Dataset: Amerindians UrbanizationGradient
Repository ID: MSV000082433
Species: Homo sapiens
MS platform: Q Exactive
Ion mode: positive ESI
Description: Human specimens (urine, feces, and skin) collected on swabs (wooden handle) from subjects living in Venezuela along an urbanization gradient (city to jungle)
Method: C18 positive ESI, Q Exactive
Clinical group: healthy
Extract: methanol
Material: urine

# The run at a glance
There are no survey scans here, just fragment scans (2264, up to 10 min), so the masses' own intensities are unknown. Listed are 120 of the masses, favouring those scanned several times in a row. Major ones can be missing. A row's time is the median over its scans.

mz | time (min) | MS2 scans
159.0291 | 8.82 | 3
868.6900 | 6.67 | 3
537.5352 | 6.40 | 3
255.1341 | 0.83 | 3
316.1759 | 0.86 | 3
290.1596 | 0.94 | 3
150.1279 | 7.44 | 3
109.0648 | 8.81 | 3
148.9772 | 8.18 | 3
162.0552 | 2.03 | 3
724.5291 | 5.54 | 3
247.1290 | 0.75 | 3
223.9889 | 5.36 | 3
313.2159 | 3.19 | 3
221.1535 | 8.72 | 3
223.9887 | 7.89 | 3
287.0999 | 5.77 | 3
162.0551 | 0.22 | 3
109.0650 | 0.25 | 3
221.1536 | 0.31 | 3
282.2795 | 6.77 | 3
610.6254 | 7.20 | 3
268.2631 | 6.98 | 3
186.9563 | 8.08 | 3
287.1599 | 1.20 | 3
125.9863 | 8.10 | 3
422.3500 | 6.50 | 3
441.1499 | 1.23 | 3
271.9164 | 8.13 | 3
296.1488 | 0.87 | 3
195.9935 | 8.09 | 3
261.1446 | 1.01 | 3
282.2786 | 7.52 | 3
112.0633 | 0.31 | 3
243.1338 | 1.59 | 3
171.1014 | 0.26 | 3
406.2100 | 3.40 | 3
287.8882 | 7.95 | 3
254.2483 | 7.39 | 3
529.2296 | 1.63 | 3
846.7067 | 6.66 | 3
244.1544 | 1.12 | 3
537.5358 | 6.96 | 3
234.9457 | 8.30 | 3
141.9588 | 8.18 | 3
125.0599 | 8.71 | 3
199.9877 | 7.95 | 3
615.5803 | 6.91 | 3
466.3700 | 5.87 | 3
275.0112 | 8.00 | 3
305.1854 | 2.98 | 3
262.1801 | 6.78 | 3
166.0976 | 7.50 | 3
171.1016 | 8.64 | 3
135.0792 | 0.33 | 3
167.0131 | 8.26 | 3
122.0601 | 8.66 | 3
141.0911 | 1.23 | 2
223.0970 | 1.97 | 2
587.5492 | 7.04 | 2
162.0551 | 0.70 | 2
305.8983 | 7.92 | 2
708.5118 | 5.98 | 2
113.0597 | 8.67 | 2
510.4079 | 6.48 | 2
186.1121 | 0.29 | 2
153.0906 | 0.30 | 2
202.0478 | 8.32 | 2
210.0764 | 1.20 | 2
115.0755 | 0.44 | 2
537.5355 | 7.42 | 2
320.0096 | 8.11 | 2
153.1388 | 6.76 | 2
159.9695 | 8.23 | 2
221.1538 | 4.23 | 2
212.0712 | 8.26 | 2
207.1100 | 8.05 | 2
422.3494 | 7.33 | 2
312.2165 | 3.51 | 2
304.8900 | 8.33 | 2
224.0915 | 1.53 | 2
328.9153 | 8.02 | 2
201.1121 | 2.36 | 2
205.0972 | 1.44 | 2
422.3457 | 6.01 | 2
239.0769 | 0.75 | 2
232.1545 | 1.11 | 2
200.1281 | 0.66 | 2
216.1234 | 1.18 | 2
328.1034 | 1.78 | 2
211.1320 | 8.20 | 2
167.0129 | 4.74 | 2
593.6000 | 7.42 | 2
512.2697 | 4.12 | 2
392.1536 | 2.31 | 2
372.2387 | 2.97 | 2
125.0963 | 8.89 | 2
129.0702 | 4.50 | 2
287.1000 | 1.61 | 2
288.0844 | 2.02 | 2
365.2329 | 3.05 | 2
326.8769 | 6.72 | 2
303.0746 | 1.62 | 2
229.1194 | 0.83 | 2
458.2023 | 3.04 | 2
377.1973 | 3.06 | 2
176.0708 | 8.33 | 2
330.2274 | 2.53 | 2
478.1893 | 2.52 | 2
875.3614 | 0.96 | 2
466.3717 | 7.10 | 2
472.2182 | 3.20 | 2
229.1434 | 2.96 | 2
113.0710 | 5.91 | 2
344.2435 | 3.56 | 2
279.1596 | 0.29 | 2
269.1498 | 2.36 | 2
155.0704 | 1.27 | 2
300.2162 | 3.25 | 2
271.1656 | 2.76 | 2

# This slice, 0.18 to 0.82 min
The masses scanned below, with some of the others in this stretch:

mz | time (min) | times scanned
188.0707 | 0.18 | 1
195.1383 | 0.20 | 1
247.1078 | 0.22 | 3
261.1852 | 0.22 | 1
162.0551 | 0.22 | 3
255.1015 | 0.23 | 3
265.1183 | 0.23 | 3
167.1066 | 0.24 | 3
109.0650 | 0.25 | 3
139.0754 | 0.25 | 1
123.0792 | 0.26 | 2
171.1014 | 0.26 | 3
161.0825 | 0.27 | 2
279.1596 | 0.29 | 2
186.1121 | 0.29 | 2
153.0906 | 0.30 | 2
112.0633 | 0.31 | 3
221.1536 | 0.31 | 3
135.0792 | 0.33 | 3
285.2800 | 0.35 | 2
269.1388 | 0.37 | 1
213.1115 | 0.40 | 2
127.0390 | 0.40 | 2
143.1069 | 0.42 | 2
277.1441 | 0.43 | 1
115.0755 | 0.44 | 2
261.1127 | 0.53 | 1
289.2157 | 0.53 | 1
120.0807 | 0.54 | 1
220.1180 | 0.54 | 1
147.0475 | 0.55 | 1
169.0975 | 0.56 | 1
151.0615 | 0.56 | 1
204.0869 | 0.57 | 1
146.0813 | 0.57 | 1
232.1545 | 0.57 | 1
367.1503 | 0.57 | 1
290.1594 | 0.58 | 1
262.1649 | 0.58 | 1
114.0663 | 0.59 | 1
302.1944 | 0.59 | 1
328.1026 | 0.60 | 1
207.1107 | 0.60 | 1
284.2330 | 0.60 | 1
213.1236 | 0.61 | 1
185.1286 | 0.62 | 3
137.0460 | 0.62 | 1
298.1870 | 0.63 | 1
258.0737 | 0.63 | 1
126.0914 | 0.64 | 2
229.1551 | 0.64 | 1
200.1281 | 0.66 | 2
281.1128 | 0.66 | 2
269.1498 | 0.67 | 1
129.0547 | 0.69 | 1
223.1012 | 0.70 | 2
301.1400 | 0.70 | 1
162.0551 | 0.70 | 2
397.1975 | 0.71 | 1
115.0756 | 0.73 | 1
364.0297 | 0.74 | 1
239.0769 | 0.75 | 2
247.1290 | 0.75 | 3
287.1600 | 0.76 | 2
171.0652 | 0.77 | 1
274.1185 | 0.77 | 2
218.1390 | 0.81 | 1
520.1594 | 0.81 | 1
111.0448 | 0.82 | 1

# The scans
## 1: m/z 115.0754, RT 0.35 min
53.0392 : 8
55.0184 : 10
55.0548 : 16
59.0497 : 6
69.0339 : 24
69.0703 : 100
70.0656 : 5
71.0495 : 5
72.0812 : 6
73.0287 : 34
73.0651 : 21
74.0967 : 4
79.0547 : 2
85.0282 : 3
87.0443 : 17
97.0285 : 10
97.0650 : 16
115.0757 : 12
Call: Ion C6H11O2+, likely [M+H]+ of C6H10O2; structure open. (p = 0.98).
Annotated peaks: 115.0757 = precursor; 97.0650 = C6H9O+ (loss of H2O); 87.0443 = C4H7O2+ (loss of C2H4); 73.0651 = C4H9O+ (loss of C2H2O); 73.0287 = C3H5O2+ (loss of C3H6); 71.0495 = C4H7O+ (loss of C2H4O); 69.0703 = C5H9+ (loss of CH2O2); 69.0339 = C4H5O+ (loss of C2H6O); 59.0497 = C3H7O+ (loss of C3H4O); 55.0548 = C4H7+ (loss of C2H4O2); 55.0184 = C3H3O+ (loss of C3H8O); 53.0392 = C4H5+ (loss of C2H6O2)
Candidates for C6H10O2 [M+H]+, with the chance of each: 4-Methyl-2-pentenoic acid, CC(C)C=CC(=O)O 5%; 2-Hexenoic acid, CCCC=CC(=O)O 4%; 5-Hexanolide, CC1CCCC(=O)O1 4%; something else 87%

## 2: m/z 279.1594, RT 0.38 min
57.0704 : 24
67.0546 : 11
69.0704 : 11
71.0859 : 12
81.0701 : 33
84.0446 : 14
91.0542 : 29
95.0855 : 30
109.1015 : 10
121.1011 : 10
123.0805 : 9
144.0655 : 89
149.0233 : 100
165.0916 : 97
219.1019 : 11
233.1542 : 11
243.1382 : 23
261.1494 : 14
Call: Ion C16H23O4+, likely [M+H]+ of C16H22O4; structure open. (p = 0.94).
Annotated peaks: 261.1494 = C16H21O3+ (loss of H2O); 243.1382 = C16H19O2+ (loss of 2 H2O); 233.1542 = C15H21O2+ (loss of CH2O2); 219.1019 = C13H15O3+ (loss of C3H8O); 165.0916 = C10H13O2+; 149.0233 = C8H5O3+; 123.0805 = C8H11O+; 121.1011 = C9H13+; 109.1015 = C8H13+; 95.0855 = C7H11+; 91.0542 = C7H7+; 81.0701 = C6H9+; 71.0859 = C5H11+; 69.0704 = C5H9+; 67.0546 = C5H7+; 57.0704 = C4H9+
Candidates for C16H22O4 [M+H]+, with the chance of each: alpha-Cehc, Cc1c(C)c2c(c(C)c1O)CCC(C)(CCC(=O)O)O2 13%; alpha-tocopheronolactone, Cc1c(C)c(O)c(CCC2(C)CCC(=O)O2)c(C)c1O 13%; something else 74%

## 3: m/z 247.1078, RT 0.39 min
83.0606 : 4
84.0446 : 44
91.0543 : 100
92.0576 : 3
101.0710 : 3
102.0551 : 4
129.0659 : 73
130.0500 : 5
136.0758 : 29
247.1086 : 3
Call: [M+H]+, C13H14N2O3, C1(=O)NC(=O)CCC1NC(=O)Cc1ccccc1, Antineoplaston A10 [level 2].
Annotated peaks: 247.1086 = precursor; 136.0758 = C8H10NO+; 129.0659 = C5H9N2O2+; 101.0710 = C4H9N2O+; 91.0543 = C7H7+ benzyl/tropylium; 84.0446 = C4H6NO+; 83.0606 = C4H7N2+

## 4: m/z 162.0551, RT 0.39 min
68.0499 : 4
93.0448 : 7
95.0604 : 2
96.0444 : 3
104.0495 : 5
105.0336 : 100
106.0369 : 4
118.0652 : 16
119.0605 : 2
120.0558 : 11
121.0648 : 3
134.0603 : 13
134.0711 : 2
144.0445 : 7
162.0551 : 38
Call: Composition C9H8NO2+; not identified further. (p = 0.99).
Annotated peaks: 162.0551 = precursor; 144.0445 = C9H6NO+ (loss of H2O); 134.0603 = C8H8NO+ (loss of CO); 118.0652 = C8H8N+ (loss of CO2); 105.0336 = C7H5O+ (loss of C2H3NO); 104.0495 = C7H6N+ (loss of C2H2O2)

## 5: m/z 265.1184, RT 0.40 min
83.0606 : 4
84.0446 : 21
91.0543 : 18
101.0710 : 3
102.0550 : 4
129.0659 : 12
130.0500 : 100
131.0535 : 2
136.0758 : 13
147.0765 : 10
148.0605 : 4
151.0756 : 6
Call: C13H16N2O4, seen as [M+H]+. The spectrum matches Phenylacetylglutamine, NC(=O)CCC(NC(=O)Cc1ccccc1)C(=O)O (MSI level 2).
Annotated peaks: 147.0765 = C5H11N2O3+; 136.0758 = C8H10NO+; 130.0500 = C5H8NO3+; 129.0659 = C5H9N2O2+; 102.0550 = C4H8NO2+; 101.0710 = C4H9N2O+; 91.0543 = C7H7+ benzyl/tropylium; 84.0446 = C4H6NO+; 83.0606 = C4H7N2+

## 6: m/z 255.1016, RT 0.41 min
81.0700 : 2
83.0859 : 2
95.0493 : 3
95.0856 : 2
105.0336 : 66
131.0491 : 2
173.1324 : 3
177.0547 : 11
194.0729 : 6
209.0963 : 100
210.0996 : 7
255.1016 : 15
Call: C16H14O3, seen as [M+H]+. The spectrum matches Ketoprofen, CC(C(=O)O)c1cccc(C(=O)c2ccccc2)c1 (MSI level 2).
Annotated peaks: 255.1016 = precursor; 209.0963 = C15H13O+ (loss of CH2O2); 177.0547 = C10H9O3+ (loss of C6H6); 131.0491 = C9H7O+; 105.0336 = C7H5O+ benzoyl

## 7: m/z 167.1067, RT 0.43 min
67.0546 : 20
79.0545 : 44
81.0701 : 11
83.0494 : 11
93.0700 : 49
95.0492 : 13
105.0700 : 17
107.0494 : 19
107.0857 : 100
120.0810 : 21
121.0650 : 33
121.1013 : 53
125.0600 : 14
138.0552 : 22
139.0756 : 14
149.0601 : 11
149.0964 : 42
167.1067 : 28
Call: Precursor ion composition C10H15O2+; no structure assigned.
Annotated peaks: 167.1067 = precursor; 149.0964 = C10H13O+ (loss of H2O); 139.0756 = C8H11O2+ (loss of C2H4); 125.0600 = C7H9O2+ (loss of C3H6); 121.1013 = C9H13+ (loss of CH2O2); 121.0650 = C8H9O+ (loss of C2H6O); 107.0857 = C8H11+ (loss of C2H4O2); 107.0494 = C7H7O+ (loss of C3H8O); 105.0700 = C8H9+ (loss of C2H6O2); 95.0492 = C6H7O+ (loss of C4H8O); 93.0700 = C7H9+ (loss of C3H6O2); 83.0494 = C5H7O+ (loss of C5H8O); 81.0701 = C6H9+ (loss of C4H6O2); 79.0545 = C6H7+ (loss of C4H8O2); 67.0546 = C5H7+

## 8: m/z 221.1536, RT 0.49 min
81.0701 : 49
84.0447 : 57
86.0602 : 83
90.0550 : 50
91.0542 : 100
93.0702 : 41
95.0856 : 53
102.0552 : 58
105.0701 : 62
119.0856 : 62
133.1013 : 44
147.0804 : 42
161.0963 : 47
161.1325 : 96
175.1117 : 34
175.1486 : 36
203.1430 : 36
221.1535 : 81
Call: Composition C14H21O2+; not identified further. (p = 1.00).
Annotated peaks: 221.1535 = precursor; 203.1430 = C14H19O+ (loss of H2O); 175.1486 = C13H19+ (loss of CH2O2); 175.1117 = C12H15O+ (loss of C2H6O); 161.1325 = C12H17+ (loss of C2H4O2); 161.0963 = C11H13O+ (loss of C3H8O); 147.0804 = C10H11O+ (loss of C4H10O); 133.1013 = C10H13+ (loss of C4H8O2); 119.0856 = C9H11+; 105.0701 = C8H9+; 95.0856 = C7H11+; 93.0702 = C7H9+; 91.0542 = C7H7+; 81.0701 = C6H9+

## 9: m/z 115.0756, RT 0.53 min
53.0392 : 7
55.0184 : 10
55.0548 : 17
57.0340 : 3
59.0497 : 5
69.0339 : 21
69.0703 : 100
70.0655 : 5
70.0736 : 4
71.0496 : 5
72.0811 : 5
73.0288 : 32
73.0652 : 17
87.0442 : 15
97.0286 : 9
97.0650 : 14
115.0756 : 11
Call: Ion C6H11O2+, likely [M+H]+ of C6H10O2; structure open. (p = 0.97).
Annotated peaks: 115.0756 = precursor; 97.0650 = C6H9O+ (loss of H2O); 87.0442 = C4H7O2+ (loss of C2H4); 73.0652 = C4H9O+ (loss of C2H2O); 73.0288 = C3H5O2+ (loss of C3H6); 71.0496 = C4H7O+ (loss of C2H4O); 69.0703 = C5H9+ (loss of CH2O2); 69.0339 = C4H5O+ (loss of C2H6O); 59.0497 = C3H7O+ (loss of C3H4O); 55.0548 = C4H7+ (loss of C2H4O2); 55.0184 = C3H3O+ (loss of C3H8O); 53.0392 = C4H5+ (loss of C2H6O2)

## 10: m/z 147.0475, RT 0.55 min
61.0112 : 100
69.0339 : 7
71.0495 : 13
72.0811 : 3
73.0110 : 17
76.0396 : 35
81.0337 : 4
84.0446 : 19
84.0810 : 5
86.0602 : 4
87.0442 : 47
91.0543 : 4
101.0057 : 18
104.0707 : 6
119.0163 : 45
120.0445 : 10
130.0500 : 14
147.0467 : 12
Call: Ion formula probably C6H11O2S+. This scan alone may not settle the call. (p = 0.88).
Annotated peaks: 147.0467 = precursor; 119.0163 = C4H7O2S+ (loss of C2H4); 101.0057 = C4H5OS+ (loss of C2H6O); 87.0442 = C4H7O2+ (loss of C2H4S); 81.0337 = C5H5O+; 73.0110 = C3H5S+ (loss of C3H6O2); 71.0495 = C4H7O+ (loss of C2H4OS); 69.0339 = C4H5O+ (loss of C2H6OS); 61.0112 = C2H5S+ (loss of C4H6O2)

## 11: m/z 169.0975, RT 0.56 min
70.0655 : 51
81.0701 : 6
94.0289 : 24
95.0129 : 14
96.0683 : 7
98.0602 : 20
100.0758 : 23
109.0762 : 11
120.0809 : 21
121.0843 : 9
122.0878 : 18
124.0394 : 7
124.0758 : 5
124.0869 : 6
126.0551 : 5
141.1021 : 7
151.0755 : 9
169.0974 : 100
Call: Ion C8H13N2O2+, likely [M+H]+ of C8H12N2O2; structure open. (p = 0.89).
Annotated peaks: 169.0974 = precursor; 141.1021 = C7H13N2O+ (loss of CO); 126.0551 = C6H8NO2+ (loss of C2H5N); 124.0758 = C7H10NO+ (loss of CH3NO); 124.0394 = C6H6NO2+ (loss of C2H7N); 109.0762 = C6H9N2+ (loss of C2H4O2); 100.0758 = C5H10NO+ (loss of C3H3NO); 98.0602 = C5H8NO+ (loss of C3H5NO); 95.0129 = C5H3O2+ (loss of C3H10N2); 94.0289 = C5H4NO+ (loss of C3H9NO); 81.0701 = C6H9+ (loss of C2H4N2O2); 70.0655 = C4H8N+ (loss of C4H5NO2)
Candidates for C8H12N2O2 [M+H]+, with the chance of each: N-(3-aminopropyl)furan-2-carboxamide, NCCCNC(=O)c1ccco1 44%; Cyclo(-Ala-Pro), CC1N=C(O)C2CCCN2C1=O 15%; something else 41%

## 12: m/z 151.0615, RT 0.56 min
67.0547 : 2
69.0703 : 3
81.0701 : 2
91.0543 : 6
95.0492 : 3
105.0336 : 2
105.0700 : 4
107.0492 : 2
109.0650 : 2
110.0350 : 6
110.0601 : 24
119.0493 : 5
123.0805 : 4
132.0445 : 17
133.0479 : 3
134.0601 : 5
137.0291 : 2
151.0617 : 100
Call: Ion formula probably C6H7N4O+.

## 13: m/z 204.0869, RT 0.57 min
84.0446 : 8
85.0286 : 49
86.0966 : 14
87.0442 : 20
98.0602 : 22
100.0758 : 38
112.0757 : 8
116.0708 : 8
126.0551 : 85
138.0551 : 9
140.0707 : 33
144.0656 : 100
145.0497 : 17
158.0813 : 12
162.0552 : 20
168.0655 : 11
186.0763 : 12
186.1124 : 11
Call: Composition C8H14NO5+; not identified further. (p = 1.00).
Annotated peaks: 186.0763 = C8H12NO4+ (loss of H2O); 168.0655 = C8H10NO3+ (loss of 2 H2O); 158.0813 = C7H12NO3+ (loss of CH2O2); 145.0497 = C6H9O4+ (loss of C2H5NO); 144.0656 = C6H10NO3+ (loss of C2H4O2); 140.0707 = C7H10NO2+ (loss of CH2O2 + H2O); 138.0551 = C7H8NO2+; 126.0551 = C6H8NO2+ (loss of C2H6O3); 116.0708 = C5H10NO2+ (loss of C3H4O3); 112.0757 = C6H10NO+ (loss of C2H4O4); 100.0758 = C5H10NO+; 98.0602 = C5H8NO+; 87.0442 = C4H7O2+; 86.0966 = C5H12N+; 85.0286 = C4H5O2+; 84.0446 = C4H6NO+

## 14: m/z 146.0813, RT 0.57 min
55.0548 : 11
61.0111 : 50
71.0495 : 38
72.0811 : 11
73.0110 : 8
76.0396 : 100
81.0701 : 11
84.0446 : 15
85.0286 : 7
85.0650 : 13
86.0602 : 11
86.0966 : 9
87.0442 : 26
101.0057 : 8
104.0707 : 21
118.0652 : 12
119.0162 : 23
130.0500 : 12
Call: Ion C6H12NO3+, likely [M+H]+ of C6H11NO3; structure open. This scan alone may not settle the call. (p = 0.91).
Annotated peaks: 130.0500 = C5H8NO3+ (loss of CH4); 104.0707 = C4H10NO2+ (loss of C2H2O); 87.0442 = C4H7O2+ (loss of C2H5NO); 86.0602 = C4H8NO+ (loss of C2H4O2); 85.0650 = C5H9O+ (loss of CH3NO2); 85.0286 = C4H5O2+ (loss of C2H7NO); 84.0446 = C4H6NO+ (loss of C2H6O2); 76.0396 = C2H6NO2+ (loss of C4H6O); 72.0811 = C4H10N+ (loss of C2H2O3); 71.0495 = C4H7O+ (loss of C2H5NO2); 55.0548 = C4H7+ (loss of C2H5NO3)
Candidates for C6H11NO3 [M+H]+, with the chance of each: N-butyrylglycine, CCCC(=O)NCC(=O)O 6%; N-Isobutyrylglycine, CC(C)C(=O)NCC(=O)O 4%; something else 90%

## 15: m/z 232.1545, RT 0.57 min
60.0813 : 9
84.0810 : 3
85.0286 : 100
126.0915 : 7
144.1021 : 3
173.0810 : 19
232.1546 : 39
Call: CAR 4:0, C11H21NO4, [M+H]+; acylcarnitine by its class-specific fragments.
Annotated peaks: 232.1546 = precursor; 173.0810 = C8H13O4+ (loss of C3H9N); 126.0915 = C7H12NO+; 85.0286 = C4H5O2+; 60.0813 = C3H10N+

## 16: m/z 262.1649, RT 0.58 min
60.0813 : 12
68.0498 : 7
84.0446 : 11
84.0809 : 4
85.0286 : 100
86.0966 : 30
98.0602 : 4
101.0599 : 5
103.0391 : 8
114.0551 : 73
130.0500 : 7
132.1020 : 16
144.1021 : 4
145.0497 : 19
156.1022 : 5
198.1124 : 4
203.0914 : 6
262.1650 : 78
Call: CAR 5:0;O, C12H23NO5, [M+H]+; acylcarnitine by its class-specific fragments.
Annotated peaks: 262.1650 = precursor; 203.0914 = C9H15O5+ (loss of C3H9N); 198.1124 = C10H16NO3+; 156.1022 = C8H14NO2+; 145.0497 = C6H9O4+; 132.1020 = C6H14NO2+; 130.0500 = C5H8NO3+; 114.0551 = C5H8NO2+; 103.0391 = C4H7O3+; 101.0599 = C5H9O2+; 86.0966 = C5H12N+; 85.0286 = C4H5O2+; 84.0446 = C4H6NO+; 68.0498 = C4H6N+; 60.0813 = C3H10N+

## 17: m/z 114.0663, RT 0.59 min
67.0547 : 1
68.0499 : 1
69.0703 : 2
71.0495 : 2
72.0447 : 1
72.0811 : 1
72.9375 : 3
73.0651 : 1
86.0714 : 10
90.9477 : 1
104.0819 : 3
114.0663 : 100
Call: Likely Creatinine, CN1CC(=O)NC1=N (C4H7N3O, [M+H]+). (p = 0.71).
Annotated peaks: 114.0663 = precursor; 86.0714 = C3H8N3+ (loss of CO); 72.0447 = C3H6NO+ (loss of CH2N2)
Candidates, with the chance of each: Creatinine, CN1CC(=O)NC1=N as [M+H]+ 71%; Creatine, CN(CC(=O)O)C(=N)N as [M+H-H2O]+ 7%; something else 22%

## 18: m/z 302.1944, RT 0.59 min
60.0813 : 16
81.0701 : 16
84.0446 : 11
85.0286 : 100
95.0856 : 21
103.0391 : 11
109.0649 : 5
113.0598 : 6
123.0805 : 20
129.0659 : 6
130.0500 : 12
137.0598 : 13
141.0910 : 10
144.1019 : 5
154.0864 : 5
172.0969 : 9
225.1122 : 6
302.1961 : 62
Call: Tentatively the lipid CAR 8:1;O (C15H27NO5, [M+H]+). (p = 0.59).
Annotated peaks: 302.1961 = precursor; 225.1122 = C12H17O4+; 172.0969 = C8H14NO3+; 154.0864 = C8H12NO2+; 144.1019 = C7H14NO2+; 141.0910 = C8H13O2+; 137.0598 = C8H9O2+; 130.0500 = C5H8NO3+; 123.0805 = C8H11O+; 113.0598 = C6H9O2+; 109.0649 = C7H9O+; 103.0391 = C4H7O3+; 95.0856 = C7H11+; 85.0286 = C4H5O2+; 84.0446 = C4H6NO+; 81.0701 = C6H9+; 60.0813 = C3H10N+

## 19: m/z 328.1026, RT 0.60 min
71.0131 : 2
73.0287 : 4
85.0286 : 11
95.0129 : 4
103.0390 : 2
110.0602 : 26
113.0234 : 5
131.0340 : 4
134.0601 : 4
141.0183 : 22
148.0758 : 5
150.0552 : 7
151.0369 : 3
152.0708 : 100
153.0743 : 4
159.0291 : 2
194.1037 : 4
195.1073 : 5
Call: Tentative: Acetaminophen glucuronide (C14H17NO8, [M+H]+), C1(Oc2ccc(N=C(C)O)cc2)OC(C(=O)O)C(O)C(O)C1O, or a close isomer. Class: Organic oxygen compounds > Organooxygen compounds.
Annotated peaks: 152.0708 = C8H10NO2+; 141.0183 = C6H5O4+; 113.0234 = C5H5O3+; 110.0602 = C6H8NO+; 103.0390 = C4H7O3+; 95.0129 = C5H3O2+; 85.0286 = C4H5O2+; 73.0287 = C3H5O2+; 71.0131 = C3H3O2+

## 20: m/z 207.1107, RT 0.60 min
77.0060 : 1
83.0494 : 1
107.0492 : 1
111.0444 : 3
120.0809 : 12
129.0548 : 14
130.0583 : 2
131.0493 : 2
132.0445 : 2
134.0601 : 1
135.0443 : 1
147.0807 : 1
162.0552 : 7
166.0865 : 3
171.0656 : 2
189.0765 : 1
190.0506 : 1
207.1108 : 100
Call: Low-mass fragments fit 111.0444 C6H7O2+, 83.0494 C5H7O+.

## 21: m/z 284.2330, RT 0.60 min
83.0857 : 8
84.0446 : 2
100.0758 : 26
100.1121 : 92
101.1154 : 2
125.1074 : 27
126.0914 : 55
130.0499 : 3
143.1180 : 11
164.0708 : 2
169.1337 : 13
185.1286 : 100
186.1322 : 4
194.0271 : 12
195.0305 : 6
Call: Ion formula probably C15H30N3O2+. (p = 0.56).
Annotated peaks: 185.1286 = C9H17N2O2+ (loss of C6H13N); 169.1337 = C9H17N2O+; 143.1180 = C7H15N2O+; 126.0914 = C7H12NO+; 125.1074 = C7H13N2+; 100.1121 = C6H14N+; 100.0758 = C5H10NO+; 83.0857 = C6H11+

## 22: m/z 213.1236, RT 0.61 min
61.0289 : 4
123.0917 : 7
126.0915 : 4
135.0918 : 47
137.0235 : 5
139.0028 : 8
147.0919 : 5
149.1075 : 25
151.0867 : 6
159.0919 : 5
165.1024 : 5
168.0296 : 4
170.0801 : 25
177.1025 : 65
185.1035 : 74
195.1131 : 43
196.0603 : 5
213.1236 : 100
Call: Ion C10H17N2O3+, likely [M+H]+ of C10H16N2O3; structure open. (p = 0.85). Likely class: Diazines.
Annotated peaks: 213.1236 = precursor; 195.1131 = C10H15N2O2+ (loss of H2O); 177.1025 = C10H13N2O+ (loss of 2 H2O); 165.1024 = C9H13N2O+ (loss of CH4O2); 159.0919 = C10H11N2+ (loss of 3 H2O); 151.0867 = C8H11N2O+ (loss of C2H6O2); 149.1075 = C9H13N2+ (loss of CH2O2 + H2O); 147.0919 = C9H11N2+; 135.0918 = C8H11N2+ (loss of C2H6O3); 126.0915 = C7H12NO+ (loss of C3H5NO2); 123.0917 = C7H11N2+ (loss of C3H6O3); 61.0289 = C2H5O2+

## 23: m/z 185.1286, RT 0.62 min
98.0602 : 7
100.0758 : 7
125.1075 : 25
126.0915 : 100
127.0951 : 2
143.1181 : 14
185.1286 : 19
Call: Composition C9H17N2O2+; not identified further. (p = 1.00). Likely class: Pyrrolidines.
Annotated peaks: 185.1286 = precursor; 143.1181 = C7H15N2O+ (loss of C2H2O); 126.0915 = C7H12NO+ (loss of C2H5NO); 125.1075 = C7H13N2+ (loss of C2H4O2); 100.0758 = C5H10NO+ (loss of C4H7NO); 98.0602 = C5H8NO+ (loss of C4H9NO)

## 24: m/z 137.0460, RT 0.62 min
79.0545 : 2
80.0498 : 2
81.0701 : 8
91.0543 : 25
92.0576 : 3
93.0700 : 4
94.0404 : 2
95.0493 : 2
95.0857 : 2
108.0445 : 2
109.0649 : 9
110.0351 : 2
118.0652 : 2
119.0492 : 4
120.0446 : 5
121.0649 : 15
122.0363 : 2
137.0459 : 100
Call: Ion C5H5N4O+, likely [M+H]+ of C5H4N4O; structure open.

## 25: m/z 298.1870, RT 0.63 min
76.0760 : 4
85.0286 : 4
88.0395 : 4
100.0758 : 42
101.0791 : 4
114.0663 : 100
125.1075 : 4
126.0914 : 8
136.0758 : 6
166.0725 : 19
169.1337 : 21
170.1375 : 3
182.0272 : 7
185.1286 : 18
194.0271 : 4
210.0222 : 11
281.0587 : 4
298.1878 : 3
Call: No confident match or formula.

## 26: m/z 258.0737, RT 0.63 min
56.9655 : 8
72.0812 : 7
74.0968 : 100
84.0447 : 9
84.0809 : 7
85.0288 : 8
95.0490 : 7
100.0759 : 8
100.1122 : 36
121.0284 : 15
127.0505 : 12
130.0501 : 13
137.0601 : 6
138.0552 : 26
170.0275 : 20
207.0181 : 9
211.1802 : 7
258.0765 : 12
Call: Composition C12H13NNaO4+; not identified further. This ion alone may not settle the call.

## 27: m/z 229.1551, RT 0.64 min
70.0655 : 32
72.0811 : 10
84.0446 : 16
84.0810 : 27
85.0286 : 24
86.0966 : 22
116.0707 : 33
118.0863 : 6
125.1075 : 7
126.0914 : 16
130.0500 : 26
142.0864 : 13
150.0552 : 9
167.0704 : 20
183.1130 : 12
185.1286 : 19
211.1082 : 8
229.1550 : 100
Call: Ion formula probably C11H21N2O3+. (p = 0.55).
Annotated peaks: 229.1550 = precursor; 185.1286 = C9H17N2O2+ (loss of C2H4O); 183.1130 = C9H15N2O2+ (loss of C2H6O); 142.0864 = C7H12NO2+ (loss of C4H9NO); 130.0500 = C5H8NO3+ (loss of C6H13N); 126.0914 = C7H12NO+; 125.1075 = C7H13N2+; 118.0863 = C5H12NO2+; 116.0707 = C5H10NO2+; 86.0966 = C5H12N+; 85.0286 = C4H5O2+; 84.0810 = C5H10N+; 84.0446 = C4H6NO+; 72.0811 = C4H10N+; 70.0655 = C4H8N+

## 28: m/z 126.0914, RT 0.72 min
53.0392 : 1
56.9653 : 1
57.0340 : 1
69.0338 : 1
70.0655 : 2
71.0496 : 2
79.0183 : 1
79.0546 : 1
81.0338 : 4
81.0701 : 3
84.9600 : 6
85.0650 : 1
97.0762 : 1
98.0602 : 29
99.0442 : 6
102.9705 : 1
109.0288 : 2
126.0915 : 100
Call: Composition C7H12NO+; not identified further. Possibly formed in the source. (p = 0.95).
Annotated peaks: 126.0915 = precursor; 98.0602 = C5H8NO+ (loss of C2H4); 85.0650 = C5H9O+ (loss of C2H3N); 81.0701 = C6H9+ (loss of CH3NO); 81.0338 = C5H5O+ (loss of C2H7N); 79.0546 = C6H7+ (loss of CH5NO); 71.0496 = C4H7O+ (loss of C3H5N); 70.0655 = C4H8N+ (loss of C3H4O); 69.0338 = C4H5O+ (loss of C3H7N)

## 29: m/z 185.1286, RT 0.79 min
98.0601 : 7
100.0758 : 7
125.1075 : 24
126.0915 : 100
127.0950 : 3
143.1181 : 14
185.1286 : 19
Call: Composition C9H17N2O2+; not identified further. (p = 1.00). Likely class: Pyrrolidines.
Annotated peaks: 185.1286 = precursor; 143.1181 = C7H15N2O+ (loss of C2H2O); 126.0915 = C7H12NO+ (loss of C2H5NO); 125.1075 = C7H13N2+ (loss of C2H4O2); 100.0758 = C5H10NO+ (loss of C4H7NO); 98.0601 = C5H8NO+ (loss of C4H9NO)

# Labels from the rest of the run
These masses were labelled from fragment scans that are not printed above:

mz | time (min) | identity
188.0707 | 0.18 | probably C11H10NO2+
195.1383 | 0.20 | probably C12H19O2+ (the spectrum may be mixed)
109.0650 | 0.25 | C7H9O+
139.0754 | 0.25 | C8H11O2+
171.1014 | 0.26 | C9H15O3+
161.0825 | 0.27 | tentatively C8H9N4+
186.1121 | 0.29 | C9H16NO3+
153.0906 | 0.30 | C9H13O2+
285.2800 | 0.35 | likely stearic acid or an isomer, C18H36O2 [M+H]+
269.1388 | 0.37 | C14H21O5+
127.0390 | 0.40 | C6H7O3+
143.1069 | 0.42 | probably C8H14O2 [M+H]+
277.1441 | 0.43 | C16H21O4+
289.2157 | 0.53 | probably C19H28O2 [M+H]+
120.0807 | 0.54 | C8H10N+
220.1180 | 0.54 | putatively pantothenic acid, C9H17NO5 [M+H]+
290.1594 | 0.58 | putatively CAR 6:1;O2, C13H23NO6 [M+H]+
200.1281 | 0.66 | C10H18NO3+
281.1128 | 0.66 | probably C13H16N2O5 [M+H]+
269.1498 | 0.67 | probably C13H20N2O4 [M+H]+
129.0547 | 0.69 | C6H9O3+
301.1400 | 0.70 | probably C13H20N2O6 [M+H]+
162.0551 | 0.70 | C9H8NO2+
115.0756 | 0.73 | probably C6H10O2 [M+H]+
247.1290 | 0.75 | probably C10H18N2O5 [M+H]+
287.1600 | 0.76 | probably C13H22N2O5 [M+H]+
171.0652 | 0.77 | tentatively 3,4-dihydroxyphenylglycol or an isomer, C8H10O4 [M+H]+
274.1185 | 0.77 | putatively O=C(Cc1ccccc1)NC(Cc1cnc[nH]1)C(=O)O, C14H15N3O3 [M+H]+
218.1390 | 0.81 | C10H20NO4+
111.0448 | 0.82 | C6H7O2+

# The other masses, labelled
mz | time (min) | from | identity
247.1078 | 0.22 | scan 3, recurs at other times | putatively Antineoplaston A10, C13H14N2O3 [M+H]+ (perhaps background, or a peak's tail)
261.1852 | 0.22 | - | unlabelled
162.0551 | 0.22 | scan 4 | C9H8NO2+
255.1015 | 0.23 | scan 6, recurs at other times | putatively Ketoprofen, C16H14O3 [M+H]+ (perhaps background, or a peak's tail)
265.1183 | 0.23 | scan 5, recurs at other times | putatively Phenylacetylglutamine, C13H16N2O4 [M+H]+ (perhaps background, or a peak's tail)
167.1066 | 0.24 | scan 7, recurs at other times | C10H15O2+ (perhaps background, or a peak's tail)
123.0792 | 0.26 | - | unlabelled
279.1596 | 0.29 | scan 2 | probably C16H22O4 [M+H]+
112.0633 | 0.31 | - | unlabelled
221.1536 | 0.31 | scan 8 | C14H21O2+
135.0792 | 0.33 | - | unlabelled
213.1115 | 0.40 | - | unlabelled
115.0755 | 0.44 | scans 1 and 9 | probably C6H10O2 [M+H]+
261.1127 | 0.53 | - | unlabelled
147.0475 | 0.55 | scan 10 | tentatively C6H11O2S+
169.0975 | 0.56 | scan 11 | probably C8H12N2O2 [M+H]+
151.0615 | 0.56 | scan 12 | tentatively C6H7N4O+
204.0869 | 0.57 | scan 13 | C8H14NO5+
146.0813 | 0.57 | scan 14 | probably C6H11NO3 [M+H]+
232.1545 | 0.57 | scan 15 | CAR 4:0, C11H21NO4 [M+H]+
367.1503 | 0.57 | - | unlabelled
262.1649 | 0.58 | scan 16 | CAR 5:0;O, C12H23NO5 [M+H]+
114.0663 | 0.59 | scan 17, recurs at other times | likely Creatinine, C4H7N3O [M+H]+ (perhaps background, or a peak's tail)
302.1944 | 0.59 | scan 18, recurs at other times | tentatively CAR 8:1;O, C15H27NO5 [M+H]+ (perhaps background, or a peak's tail)
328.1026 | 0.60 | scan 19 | tentatively Acetaminophen glucuronide or an isomer, C14H17NO8 [M+H]+
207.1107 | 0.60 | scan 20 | unlabelled
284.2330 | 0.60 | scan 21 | tentatively C15H30N3O2+
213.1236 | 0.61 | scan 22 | probably C10H16N2O3 [M+H]+
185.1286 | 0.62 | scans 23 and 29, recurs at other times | C9H17N2O2+ (perhaps background, or a peak's tail)
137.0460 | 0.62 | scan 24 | probably C5H4N4O [M+H]+
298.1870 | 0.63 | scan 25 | unlabelled
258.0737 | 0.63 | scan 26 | probably C12H13NNaO4+
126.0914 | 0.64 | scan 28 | C7H12NO+
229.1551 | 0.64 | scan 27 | tentatively C11H21N2O3+
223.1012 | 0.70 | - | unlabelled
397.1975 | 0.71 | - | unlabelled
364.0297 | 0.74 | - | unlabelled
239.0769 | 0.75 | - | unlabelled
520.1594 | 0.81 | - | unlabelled